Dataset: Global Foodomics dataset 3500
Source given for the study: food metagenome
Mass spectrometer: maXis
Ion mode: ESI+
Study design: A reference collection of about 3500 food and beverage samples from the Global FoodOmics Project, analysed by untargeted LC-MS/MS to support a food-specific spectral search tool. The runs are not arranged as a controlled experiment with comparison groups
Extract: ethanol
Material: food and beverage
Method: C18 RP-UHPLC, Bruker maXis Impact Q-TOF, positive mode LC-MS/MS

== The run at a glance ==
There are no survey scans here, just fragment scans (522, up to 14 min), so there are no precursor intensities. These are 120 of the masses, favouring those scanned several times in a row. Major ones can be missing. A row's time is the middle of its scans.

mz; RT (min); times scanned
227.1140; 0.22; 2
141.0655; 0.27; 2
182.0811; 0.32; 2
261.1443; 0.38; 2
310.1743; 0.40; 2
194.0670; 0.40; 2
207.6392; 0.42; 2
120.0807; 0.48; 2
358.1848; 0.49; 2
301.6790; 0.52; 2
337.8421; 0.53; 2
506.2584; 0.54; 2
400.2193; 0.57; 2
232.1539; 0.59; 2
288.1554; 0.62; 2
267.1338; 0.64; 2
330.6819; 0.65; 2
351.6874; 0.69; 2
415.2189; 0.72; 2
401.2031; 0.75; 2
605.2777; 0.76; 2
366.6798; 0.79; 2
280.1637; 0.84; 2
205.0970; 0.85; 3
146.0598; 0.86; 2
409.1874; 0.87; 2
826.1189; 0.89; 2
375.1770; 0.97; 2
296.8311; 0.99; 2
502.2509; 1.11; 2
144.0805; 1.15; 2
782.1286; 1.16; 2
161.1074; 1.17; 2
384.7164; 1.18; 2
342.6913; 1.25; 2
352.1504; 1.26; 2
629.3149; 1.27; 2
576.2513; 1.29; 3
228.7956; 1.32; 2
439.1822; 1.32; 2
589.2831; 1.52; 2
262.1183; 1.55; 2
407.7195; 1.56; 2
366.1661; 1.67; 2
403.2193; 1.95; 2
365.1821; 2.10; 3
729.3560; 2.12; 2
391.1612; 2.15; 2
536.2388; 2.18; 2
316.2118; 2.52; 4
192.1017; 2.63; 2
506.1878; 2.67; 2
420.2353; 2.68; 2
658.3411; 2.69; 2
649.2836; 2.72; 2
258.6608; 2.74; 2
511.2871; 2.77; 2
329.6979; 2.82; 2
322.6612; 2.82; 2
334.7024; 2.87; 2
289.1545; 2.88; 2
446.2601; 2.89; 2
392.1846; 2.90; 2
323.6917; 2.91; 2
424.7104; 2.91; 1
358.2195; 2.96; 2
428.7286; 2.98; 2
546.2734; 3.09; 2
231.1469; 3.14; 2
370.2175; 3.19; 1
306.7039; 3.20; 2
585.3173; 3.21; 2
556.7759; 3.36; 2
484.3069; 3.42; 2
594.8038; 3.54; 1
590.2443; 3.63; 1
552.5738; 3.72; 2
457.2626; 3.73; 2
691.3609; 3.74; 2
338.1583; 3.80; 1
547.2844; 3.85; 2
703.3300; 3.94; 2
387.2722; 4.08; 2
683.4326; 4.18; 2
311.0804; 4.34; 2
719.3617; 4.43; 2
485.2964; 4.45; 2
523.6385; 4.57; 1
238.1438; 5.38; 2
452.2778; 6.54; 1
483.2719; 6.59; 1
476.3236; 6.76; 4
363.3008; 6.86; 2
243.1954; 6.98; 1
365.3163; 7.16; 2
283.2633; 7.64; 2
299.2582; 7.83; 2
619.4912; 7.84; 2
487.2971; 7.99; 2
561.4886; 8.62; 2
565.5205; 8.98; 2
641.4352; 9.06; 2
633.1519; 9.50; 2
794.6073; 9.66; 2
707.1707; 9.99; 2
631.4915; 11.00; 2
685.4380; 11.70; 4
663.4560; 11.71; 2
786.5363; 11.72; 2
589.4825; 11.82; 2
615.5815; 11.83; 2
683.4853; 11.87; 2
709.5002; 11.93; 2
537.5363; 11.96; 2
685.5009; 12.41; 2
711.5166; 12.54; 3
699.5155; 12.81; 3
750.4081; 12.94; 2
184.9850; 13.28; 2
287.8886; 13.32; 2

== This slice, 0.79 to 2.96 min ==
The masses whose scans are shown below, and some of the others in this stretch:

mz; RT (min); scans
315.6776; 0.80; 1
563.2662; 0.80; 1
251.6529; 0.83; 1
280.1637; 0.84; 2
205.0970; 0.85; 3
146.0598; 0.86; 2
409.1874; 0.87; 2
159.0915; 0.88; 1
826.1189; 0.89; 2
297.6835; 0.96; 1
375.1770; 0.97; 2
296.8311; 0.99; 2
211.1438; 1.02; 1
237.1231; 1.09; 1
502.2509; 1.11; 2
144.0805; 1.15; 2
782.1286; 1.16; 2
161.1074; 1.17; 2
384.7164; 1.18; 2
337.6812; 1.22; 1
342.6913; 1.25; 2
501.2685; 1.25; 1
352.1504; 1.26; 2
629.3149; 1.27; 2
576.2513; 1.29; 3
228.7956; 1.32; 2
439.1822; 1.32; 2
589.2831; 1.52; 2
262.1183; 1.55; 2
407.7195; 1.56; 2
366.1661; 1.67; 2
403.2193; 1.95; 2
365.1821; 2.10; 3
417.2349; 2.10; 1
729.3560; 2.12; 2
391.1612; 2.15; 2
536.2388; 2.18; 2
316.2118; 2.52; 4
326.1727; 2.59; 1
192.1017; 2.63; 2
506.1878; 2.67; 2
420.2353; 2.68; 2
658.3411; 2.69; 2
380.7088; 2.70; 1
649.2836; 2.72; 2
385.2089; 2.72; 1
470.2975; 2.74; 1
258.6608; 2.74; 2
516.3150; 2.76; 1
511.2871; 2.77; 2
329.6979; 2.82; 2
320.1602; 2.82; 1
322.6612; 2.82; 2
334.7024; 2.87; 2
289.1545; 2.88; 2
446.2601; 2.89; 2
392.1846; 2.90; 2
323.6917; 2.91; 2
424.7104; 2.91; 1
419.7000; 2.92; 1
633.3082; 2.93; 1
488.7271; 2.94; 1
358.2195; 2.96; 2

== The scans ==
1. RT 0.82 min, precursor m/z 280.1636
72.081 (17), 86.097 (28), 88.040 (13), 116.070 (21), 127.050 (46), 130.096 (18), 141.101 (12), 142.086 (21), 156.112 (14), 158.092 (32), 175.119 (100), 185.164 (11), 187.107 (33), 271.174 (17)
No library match. Formula: undetermined. Low-mass fragments fit 158.092 C6H12N3O2+, 142.086 C7H12NO2+, 127.050 C5H7N2O2+, 116.070 C5H10NO2+, 88.040 C3H6NO2+, 86.097 C5H12N+, 72.081 C4H10N+. Possible markers: 86.097 (leucine or isoleucine immonium).

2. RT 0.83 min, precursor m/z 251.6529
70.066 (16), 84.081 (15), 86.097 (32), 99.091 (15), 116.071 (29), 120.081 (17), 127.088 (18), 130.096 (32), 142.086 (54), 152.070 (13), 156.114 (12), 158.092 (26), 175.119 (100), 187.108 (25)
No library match. Formula: undetermined.

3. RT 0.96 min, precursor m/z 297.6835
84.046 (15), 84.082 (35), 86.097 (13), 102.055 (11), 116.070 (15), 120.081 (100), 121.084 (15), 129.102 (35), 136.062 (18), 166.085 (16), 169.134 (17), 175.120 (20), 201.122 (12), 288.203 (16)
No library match. Formula: undetermined. Low-mass fragments fit 86.097 C5H12N+.

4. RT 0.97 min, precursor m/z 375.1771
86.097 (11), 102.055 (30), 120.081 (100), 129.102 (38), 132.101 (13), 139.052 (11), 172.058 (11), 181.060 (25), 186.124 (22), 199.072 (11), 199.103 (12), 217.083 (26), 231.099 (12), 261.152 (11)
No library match. Formula: undetermined. Low-mass fragments fit 120.081 C8H10N+, 102.055 C4H8NO2+, 86.097 C5H12N+. Possible markers: 120.081 (phenylalanine immonium).

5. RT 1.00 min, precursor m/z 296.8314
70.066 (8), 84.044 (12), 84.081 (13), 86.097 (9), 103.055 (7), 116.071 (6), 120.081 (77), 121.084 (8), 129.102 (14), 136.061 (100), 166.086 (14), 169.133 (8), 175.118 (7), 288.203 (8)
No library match. Formula: undetermined. Low-mass fragments fit 86.097 C5H12N+, 84.081 C5H10N+, 84.044 C4H6NO+, 70.066 C4H8N+.

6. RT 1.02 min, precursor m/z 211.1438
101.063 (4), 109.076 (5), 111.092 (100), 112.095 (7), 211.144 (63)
C11H19N2O2+; most likely C11H18N2O2 as [M+H]+. No structure assigned. Estimated probability 0.75.
Fragment ions: 109.076 = C6H9N2+; 111.092 = C6H11N2+; 211.144 = C11H19N2O2+ (precursor)

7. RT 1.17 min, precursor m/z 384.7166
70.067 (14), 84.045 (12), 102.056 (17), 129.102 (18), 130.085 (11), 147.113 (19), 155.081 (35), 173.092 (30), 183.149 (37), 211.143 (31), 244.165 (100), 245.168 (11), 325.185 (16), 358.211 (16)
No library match. Formula: undetermined. Low-mass fragments fit 173.092 C7H13N2O3+, 102.056 C4H8NO2+, 84.045 C4H6NO+.

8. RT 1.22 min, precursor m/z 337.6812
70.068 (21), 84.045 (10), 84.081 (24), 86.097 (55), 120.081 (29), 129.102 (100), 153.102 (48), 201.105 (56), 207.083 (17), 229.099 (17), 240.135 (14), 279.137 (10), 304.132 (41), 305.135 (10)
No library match. Formula: undetermined. Low-mass fragments fit 120.081 C8H10N+, 86.097 C5H12N+, 84.081 C5H10N+, 84.045 C4H6NO+. Possible markers: 120.081 (phenylalanine immonium), 86.097 (leucine or isoleucine immonium), 84.081 (lysine or pipecolate immonium).

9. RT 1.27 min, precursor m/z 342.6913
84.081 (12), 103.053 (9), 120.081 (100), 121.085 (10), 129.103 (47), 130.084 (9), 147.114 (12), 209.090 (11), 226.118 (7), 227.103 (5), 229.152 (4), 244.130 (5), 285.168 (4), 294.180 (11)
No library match. Formula: undetermined. Low-mass fragments fit 120.081 C8H10N+, 103.053 C8H7+, 84.081 C5H10N+. Possible markers: 120.081 (phenylalanine immonium).

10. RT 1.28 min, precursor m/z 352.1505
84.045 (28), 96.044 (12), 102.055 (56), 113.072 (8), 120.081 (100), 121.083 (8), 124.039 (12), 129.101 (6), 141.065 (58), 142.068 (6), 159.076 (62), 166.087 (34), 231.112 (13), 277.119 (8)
[M+H]+ of C16H21N3O6; a weak lead is Gly-Glu-Phe, NCC(=O)NC(CCC(=O)O)C(=O)NC(Cc1ccccc1)C(=O)O or something close to it. Estimated probability 0.66.
Fragment ions: 84.045 = C4H6NO+; 96.044 = C5H6NO+; 102.055 = C4H8NO2+; 120.081 = C8H10N+; 124.039 = C6H6NO2+; 141.065 = C6H9N2O2+; 159.076 = C6H11N2O3+; 166.087 = C9H12NO2+; 231.112 = C13H15N2O2+; 277.119 = C14H17N2O4+ (C2H5NO2 lost)

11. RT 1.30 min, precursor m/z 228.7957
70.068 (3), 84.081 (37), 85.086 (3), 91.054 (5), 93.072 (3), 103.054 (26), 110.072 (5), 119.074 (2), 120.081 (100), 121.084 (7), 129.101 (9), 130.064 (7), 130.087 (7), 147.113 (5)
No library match. Formula: undetermined.

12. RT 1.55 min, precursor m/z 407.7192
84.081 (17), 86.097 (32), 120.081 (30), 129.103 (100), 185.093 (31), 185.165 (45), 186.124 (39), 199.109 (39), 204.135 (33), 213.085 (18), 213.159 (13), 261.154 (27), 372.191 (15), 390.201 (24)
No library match. Formula: undetermined. Low-mass fragments fit 120.081 C8H10N+, 86.097 C5H12N+, 84.081 C5H10N+. Possible markers: 120.081 (phenylalanine immonium), 86.097 (leucine or isoleucine immonium), 84.081 (lysine or pipecolate immonium).

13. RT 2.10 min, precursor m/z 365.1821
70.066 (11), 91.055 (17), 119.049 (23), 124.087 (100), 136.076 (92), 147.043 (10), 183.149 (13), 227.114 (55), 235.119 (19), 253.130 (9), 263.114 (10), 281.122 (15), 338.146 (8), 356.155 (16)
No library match. Candidate ion formulas, none certain: C17H25N4O5+, score 0.11. Low-mass fragments fit 136.076 C8H10NO+, 124.087 C6H10N3+, 91.055 C7H7+. Possible markers: 136.076 (tyrosine immonium), 91.055 (benzyl or tropylium).

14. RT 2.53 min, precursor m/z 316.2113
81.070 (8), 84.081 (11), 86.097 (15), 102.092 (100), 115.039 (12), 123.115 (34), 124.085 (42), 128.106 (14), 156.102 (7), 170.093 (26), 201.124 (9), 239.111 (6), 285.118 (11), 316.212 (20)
C16H30NO5+; most likely C16H29NO5 as [M+H]+. No structure assigned. A better scan would help confirm this. Estimated probability 0.83.
Fragment ions: 81.070 = C6H9+; 84.081 = C5H10N+; 86.097 = C5H12N+; 102.092 = C5H12NO+; 115.039 = C5H7O3+; 128.106 = C7H14NO+; 156.102 = C8H14NO2+; 316.212 = C16H30NO5+ (precursor)
Ranked candidates for C16H29NO5 [M+H]+: COC(=O)CCC(=O)OCCN1C(C)(C)CC(O)CC1(C)C: 0.09; CC1(C)CC(OC(=O)CCCC(=O)O)CC(C)(C)N1CCO (in silico): 0.03; not listed: 0.88

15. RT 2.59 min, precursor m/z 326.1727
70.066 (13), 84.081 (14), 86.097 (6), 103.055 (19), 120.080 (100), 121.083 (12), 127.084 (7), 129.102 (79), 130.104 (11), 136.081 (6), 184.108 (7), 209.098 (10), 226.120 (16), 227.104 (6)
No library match. Formula: undetermined. Low-mass fragments fit 120.080 C8H10N+, 86.097 C5H12N+, 84.081 C5H10N+, 70.066 C4H8N+. Possible markers: 120.080 (phenylalanine immonium).

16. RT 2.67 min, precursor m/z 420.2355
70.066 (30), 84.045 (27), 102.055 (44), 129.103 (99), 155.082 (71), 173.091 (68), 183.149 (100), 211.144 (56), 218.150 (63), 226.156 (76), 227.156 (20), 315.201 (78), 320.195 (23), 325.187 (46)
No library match. Formula: undetermined. Low-mass fragments fit 173.091 C7H13N2O3+, 155.082 C7H11N2O2+, 102.055 C4H8NO2+, 84.045 C4H6NO+. Possible markers: 84.045 (glutamate or glutamine fragment).

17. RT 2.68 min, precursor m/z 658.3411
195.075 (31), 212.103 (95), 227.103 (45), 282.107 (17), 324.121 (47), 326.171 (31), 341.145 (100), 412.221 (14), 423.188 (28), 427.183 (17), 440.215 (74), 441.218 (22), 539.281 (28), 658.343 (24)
C28H48N7O11+; most likely C28H47N7O11 as [M+H]+. No structure assigned. Estimated probability 0.97.
Fragment ions: 195.075 = C7H9N5O2+•; 212.103 = C9H14N3O3+; 324.121 = C15H14N7O2+; 412.221 = C20H32N2O7+•; 427.183 = C18H27N4O8+; 440.215 = C19H30N5O7+; 539.281 = C24H39N6O8+; 658.343 = C28H48N7O11+ (precursor)
Ranked candidates for C28H47N7O11 [M+H]+: CC(C)C(NC(=O)C(CCC(=O)O)NC(=O)C1CCCN1C(=O)C(N)CC(N)=O)C(=O)NC(C(=O)NC(C(=O)O)C(C)O)C(C)C (in silico): 0.19; not listed: 0.81

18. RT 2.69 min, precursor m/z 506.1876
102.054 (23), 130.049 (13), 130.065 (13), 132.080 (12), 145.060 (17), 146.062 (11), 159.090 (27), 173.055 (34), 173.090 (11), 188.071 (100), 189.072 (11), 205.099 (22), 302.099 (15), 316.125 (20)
C22H28N5O9+; most likely C22H27N5O9 as [M+H]+. No structure assigned. Estimated probability 0.95. Class: Polypeptides.
Fragment ions: 102.054 = C4H8NO2+; 130.049 = C5H8NO3+; 130.065 = C9H8N+; 132.080 = C9H10N+; 145.060 = C5H9N2O3+; 173.055 = C6H9N2O4+; 188.071 = C11H10NO2+; 316.125 = C11H18N5O6+
Ranked candidates for C22H27N5O9 [M+H]+: NC(CC(=O)O)C(=O)NCC(=O)NC(CCC(=O)O)C(=O)NC(Cc1c[nH]c2ccccc12)C(=O)O (in silico): 0.21; not listed: 0.79

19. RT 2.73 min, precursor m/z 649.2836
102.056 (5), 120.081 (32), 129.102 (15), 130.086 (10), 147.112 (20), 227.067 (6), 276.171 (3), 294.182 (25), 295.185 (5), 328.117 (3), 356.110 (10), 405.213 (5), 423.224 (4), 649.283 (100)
C29H41N6O11+; most likely C29H40N6O11 as [M+H]+. No structure assigned. Estimated probability 0.93.
Fragment ions: 120.081 = C8H10N+; 130.086 = C6H12NO2+; 147.112 = C6H15N2O2+; 276.171 = C15H22N3O2+; 294.182 = C15H24N3O3+; 328.117 = C18H18NO5+; 649.283 = C29H41N6O11+ (precursor)
Ranked candidates for C29H40N6O11 [M+H]+: NCCCCC(NC(=O)C(Cc1ccccc1)NC(=O)C(CCC(=O)O)NC(=O)C(CC(=O)O)NC(=O)C1CCC(=O)N1)C(=O)O (in silico): 0.22; not listed: 0.78

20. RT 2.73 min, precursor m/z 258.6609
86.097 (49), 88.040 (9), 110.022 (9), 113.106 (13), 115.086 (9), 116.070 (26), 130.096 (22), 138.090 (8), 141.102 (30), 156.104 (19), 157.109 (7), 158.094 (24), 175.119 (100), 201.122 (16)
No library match. Formula: undetermined.

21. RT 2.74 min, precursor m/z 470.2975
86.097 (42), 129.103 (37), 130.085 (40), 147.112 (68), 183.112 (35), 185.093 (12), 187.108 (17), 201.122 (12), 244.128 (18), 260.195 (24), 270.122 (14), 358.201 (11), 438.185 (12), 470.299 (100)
Best ion formula, uncertain: C22H40N5O6+. Estimated probability 0.65.
Fragment ions: 86.097 = C5H12N+; 130.085 = C6H12NO2+; 147.112 = C6H15N2O2+; 183.112 = C9H15N2O2+; 187.108 = C8H15N2O3+; 244.128 = C10H18N3O4+; 260.195 = C12H26N3O3+; 270.122 = C12H18N2O5+•; 470.299 = C22H40N5O6+ (precursor)

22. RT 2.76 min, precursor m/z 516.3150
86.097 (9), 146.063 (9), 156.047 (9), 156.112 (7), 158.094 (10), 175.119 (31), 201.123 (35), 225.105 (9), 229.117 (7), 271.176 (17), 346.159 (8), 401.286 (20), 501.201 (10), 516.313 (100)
C22H42N7O7+; most likely C22H41N7O7 as [M+H]+. No structure assigned. Estimated probability 0.94.
Fragment ions: 86.097 = C5H12N+; 175.119 = C6H15N4O2+; 201.123 = C9H17N2O3+; 229.117 = C8H15N5O3+•; 271.176 = C12H23N4O3+; 401.286 = C18H37N6O4+; 516.313 = C22H42N7O7+ (precursor)

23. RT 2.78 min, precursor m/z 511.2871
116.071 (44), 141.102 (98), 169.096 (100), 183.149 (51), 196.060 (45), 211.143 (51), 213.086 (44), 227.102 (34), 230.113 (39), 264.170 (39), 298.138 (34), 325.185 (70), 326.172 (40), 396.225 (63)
C23H39N6O7+; most likely C23H38N6O7 as [M+H]+. No structure assigned. Estimated probability 0.92.
Fragment ions: 116.071 = C5H10NO2+; 141.102 = C7H13N2O+; 169.096 = C8H13N2O2+; 183.149 = C10H19N2O+; 196.060 = C9H10NO4+; 227.102 = C10H15N2O4+; 230.113 = C9H16N3O4+; 264.170 = C14H22N3O2+; 396.225 = C18H30N5O5+
Ranked candidates for C23H38N6O7 [M+H]+: CC(C)CC(NC(=O)C1CCCN1C(=O)C(C)N)C(=O)NC(CC(N)=O)C(=O)N1CCCC1C(=O)O (in silico): 0.17; not listed: 0.83

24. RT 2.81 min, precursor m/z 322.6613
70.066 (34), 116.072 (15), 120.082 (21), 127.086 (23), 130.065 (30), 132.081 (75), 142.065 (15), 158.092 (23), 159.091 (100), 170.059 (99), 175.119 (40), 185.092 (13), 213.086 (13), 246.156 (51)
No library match. Formula: undetermined.

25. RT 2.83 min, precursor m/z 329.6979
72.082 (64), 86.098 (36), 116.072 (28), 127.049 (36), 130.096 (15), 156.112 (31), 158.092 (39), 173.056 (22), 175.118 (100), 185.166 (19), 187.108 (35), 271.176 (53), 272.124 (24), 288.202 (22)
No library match. Formula: undetermined. Low-mass fragments fit 127.049 C5H7N2O2+.

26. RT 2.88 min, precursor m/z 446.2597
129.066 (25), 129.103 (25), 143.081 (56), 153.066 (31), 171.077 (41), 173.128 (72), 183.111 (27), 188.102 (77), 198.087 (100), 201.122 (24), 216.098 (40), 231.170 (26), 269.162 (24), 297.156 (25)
C19H36N5O7+; most likely C19H35N5O7 as [M+H]+. No structure assigned. Estimated probability 0.95.
Fragment ions: 129.066 = C5H9N2O2+; 143.081 = C6H11N2O2+; 153.066 = C7H9N2O2+; 171.077 = C7H11N2O3+; 173.128 = C8H17N2O2+; 183.111 = C7H13N5O+•; 188.102 = C7H14N3O3+; 198.087 = C8H12N3O3+; 216.098 = C8H14N3O4+; 231.170 = C11H23N2O3+; 297.156 = C13H21N4O4+
Ranked candidates for C19H35N5O7 [M+H]+: CC(C)CC(NC(=O)C(NC(=O)C(NC(=O)C(N)CC(N)=O)C(C)O)C(C)C)C(=O)O (in silico): 0.09; CCC(C)C(NC(=O)C(NC(=O)C(NC(=O)C(N)CC(N)=O)C(C)O)C(C)C)C(=O)O (in silico): 0.05; not listed: 0.86

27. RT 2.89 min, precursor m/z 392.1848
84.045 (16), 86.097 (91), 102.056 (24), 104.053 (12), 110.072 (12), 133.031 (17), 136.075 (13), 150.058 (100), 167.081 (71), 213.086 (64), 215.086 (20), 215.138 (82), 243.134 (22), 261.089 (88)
[M+H]+ of C16H29N3O6S; a weak lead is Ile-Met-Glu, CCC(C)C(N)C(=O)NC(CCSC)C(=O)NC(CCC(=O)O)C(=O)O or something close to it. Estimated probability 0.51. Class: Polypeptides.
Fragment ions: 86.097 = C5H12N+; 102.056 = C4H8NO2+; 104.053 = C4H10NS+; 110.072 = C5H8N3+; 133.031 = C5H9O2S+; 136.075 = C8H10NO+; 150.058 = C5H12NO2S+; 167.081 = C8H11N2O2+; 213.086 = C9H13N2O4+; 215.086 = C9H15N2O2S+; 215.138 = C10H19N2O3+; 243.134 = C11H19N2O4+; 261.089 = C10H17N2O4S+

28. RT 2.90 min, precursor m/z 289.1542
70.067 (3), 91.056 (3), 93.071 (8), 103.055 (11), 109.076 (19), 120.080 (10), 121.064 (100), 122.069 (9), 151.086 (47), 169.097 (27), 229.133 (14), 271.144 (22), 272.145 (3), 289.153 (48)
Ion C16H21N2O3+; neutral C16H20N2O3, RDBE 8; structure open.
Fragment ions: 103.055 = C8H7+; 109.076 = C6H9N2+; 120.080 = C8H10N+; 121.064 = C8H9O+; 151.086 = C8H11N2O+; 169.097 = C8H13N2O2+; 229.133 = C14H17N2O+ (C2H4O2 lost); 271.144 = C16H19N2O2+ (H2O lost); 289.153 = C16H21N2O3+ (precursor)

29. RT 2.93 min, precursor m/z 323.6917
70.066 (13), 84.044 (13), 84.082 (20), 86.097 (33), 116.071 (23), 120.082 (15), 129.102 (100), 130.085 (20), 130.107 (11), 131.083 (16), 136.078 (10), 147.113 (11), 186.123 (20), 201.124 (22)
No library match. Formula: undetermined. Low-mass fragments fit 116.071 C5H10NO2+, 84.044 C4H6NO+.

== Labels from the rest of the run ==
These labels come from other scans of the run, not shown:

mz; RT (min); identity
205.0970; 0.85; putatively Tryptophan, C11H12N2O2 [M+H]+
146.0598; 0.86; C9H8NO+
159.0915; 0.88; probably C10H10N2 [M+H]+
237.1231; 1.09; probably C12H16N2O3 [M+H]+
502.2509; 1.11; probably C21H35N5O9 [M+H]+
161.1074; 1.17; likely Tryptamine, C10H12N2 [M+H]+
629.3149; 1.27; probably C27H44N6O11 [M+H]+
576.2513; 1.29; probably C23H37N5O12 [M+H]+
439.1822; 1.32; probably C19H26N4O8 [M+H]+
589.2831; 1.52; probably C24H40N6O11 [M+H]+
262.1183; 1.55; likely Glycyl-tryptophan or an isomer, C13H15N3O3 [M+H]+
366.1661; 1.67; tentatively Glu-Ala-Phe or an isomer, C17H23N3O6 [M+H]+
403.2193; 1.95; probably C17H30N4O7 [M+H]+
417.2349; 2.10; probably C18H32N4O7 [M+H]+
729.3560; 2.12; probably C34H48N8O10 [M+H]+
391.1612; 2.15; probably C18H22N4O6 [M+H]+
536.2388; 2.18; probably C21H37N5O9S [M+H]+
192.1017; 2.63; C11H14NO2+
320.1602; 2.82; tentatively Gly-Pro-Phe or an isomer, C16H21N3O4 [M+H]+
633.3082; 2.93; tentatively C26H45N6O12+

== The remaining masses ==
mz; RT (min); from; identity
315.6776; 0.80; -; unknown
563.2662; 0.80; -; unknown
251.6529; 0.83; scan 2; unknown
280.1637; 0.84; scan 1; unknown
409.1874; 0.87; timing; probably [2M+H]+ of the molecule that gives 205.0970 (putatively Tryptophan)
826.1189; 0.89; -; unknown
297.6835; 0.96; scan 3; unknown
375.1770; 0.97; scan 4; unknown
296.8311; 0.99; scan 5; unknown
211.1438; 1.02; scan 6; probably C11H18N2O2 [M+H]+
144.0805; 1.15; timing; probably [M+H-NH3]+ of the molecule that gives 161.1074 (likely Tryptamine)
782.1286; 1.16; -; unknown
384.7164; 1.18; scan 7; unknown
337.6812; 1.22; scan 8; unknown
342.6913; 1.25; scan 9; unknown
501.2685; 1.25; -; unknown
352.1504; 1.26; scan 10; tentatively Gly-Glu-Phe or an isomer, C16H21N3O6 [M+H]+
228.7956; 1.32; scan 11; unknown
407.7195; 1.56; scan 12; unknown
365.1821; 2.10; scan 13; unknown
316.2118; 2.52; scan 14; probably C16H29NO5 [M+H]+
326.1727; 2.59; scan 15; unknown
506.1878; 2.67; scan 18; probably C22H27N5O9 [M+H]+
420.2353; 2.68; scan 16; unknown
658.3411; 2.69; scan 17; probably C28H47N7O11 [M+H]+
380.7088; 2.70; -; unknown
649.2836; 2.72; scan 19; probably C29H40N6O11 [M+H]+
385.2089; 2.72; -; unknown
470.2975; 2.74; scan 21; tentatively C22H40N5O6+
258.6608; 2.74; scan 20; unknown
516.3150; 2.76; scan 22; probably C22H41N7O7 [M+H]+
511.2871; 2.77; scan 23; probably C23H38N6O7 [M+H]+
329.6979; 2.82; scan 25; unknown
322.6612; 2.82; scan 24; unknown
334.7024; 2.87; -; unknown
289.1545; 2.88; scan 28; C16H21N2O3+
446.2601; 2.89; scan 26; probably C19H35N5O7 [M+H]+
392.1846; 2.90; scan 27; tentatively Ile-Met-Glu or an isomer, C16H29N3O6S [M+H]+
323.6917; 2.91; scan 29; unknown
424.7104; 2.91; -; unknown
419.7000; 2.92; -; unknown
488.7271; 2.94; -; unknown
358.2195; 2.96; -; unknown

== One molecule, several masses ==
- At 0.85 min, 2 masses probably come from one molecule, putatively Tryptophan (C11H12N2O2): 205.0970 [M+H]+ and 409.1874 [2M+H]+.
- At 1.17 min, 2 masses probably come from one molecule, likely Tryptamine (C10H12N2): 161.1074 [M+H]+ and 144.0805 [M+H-NH3]+.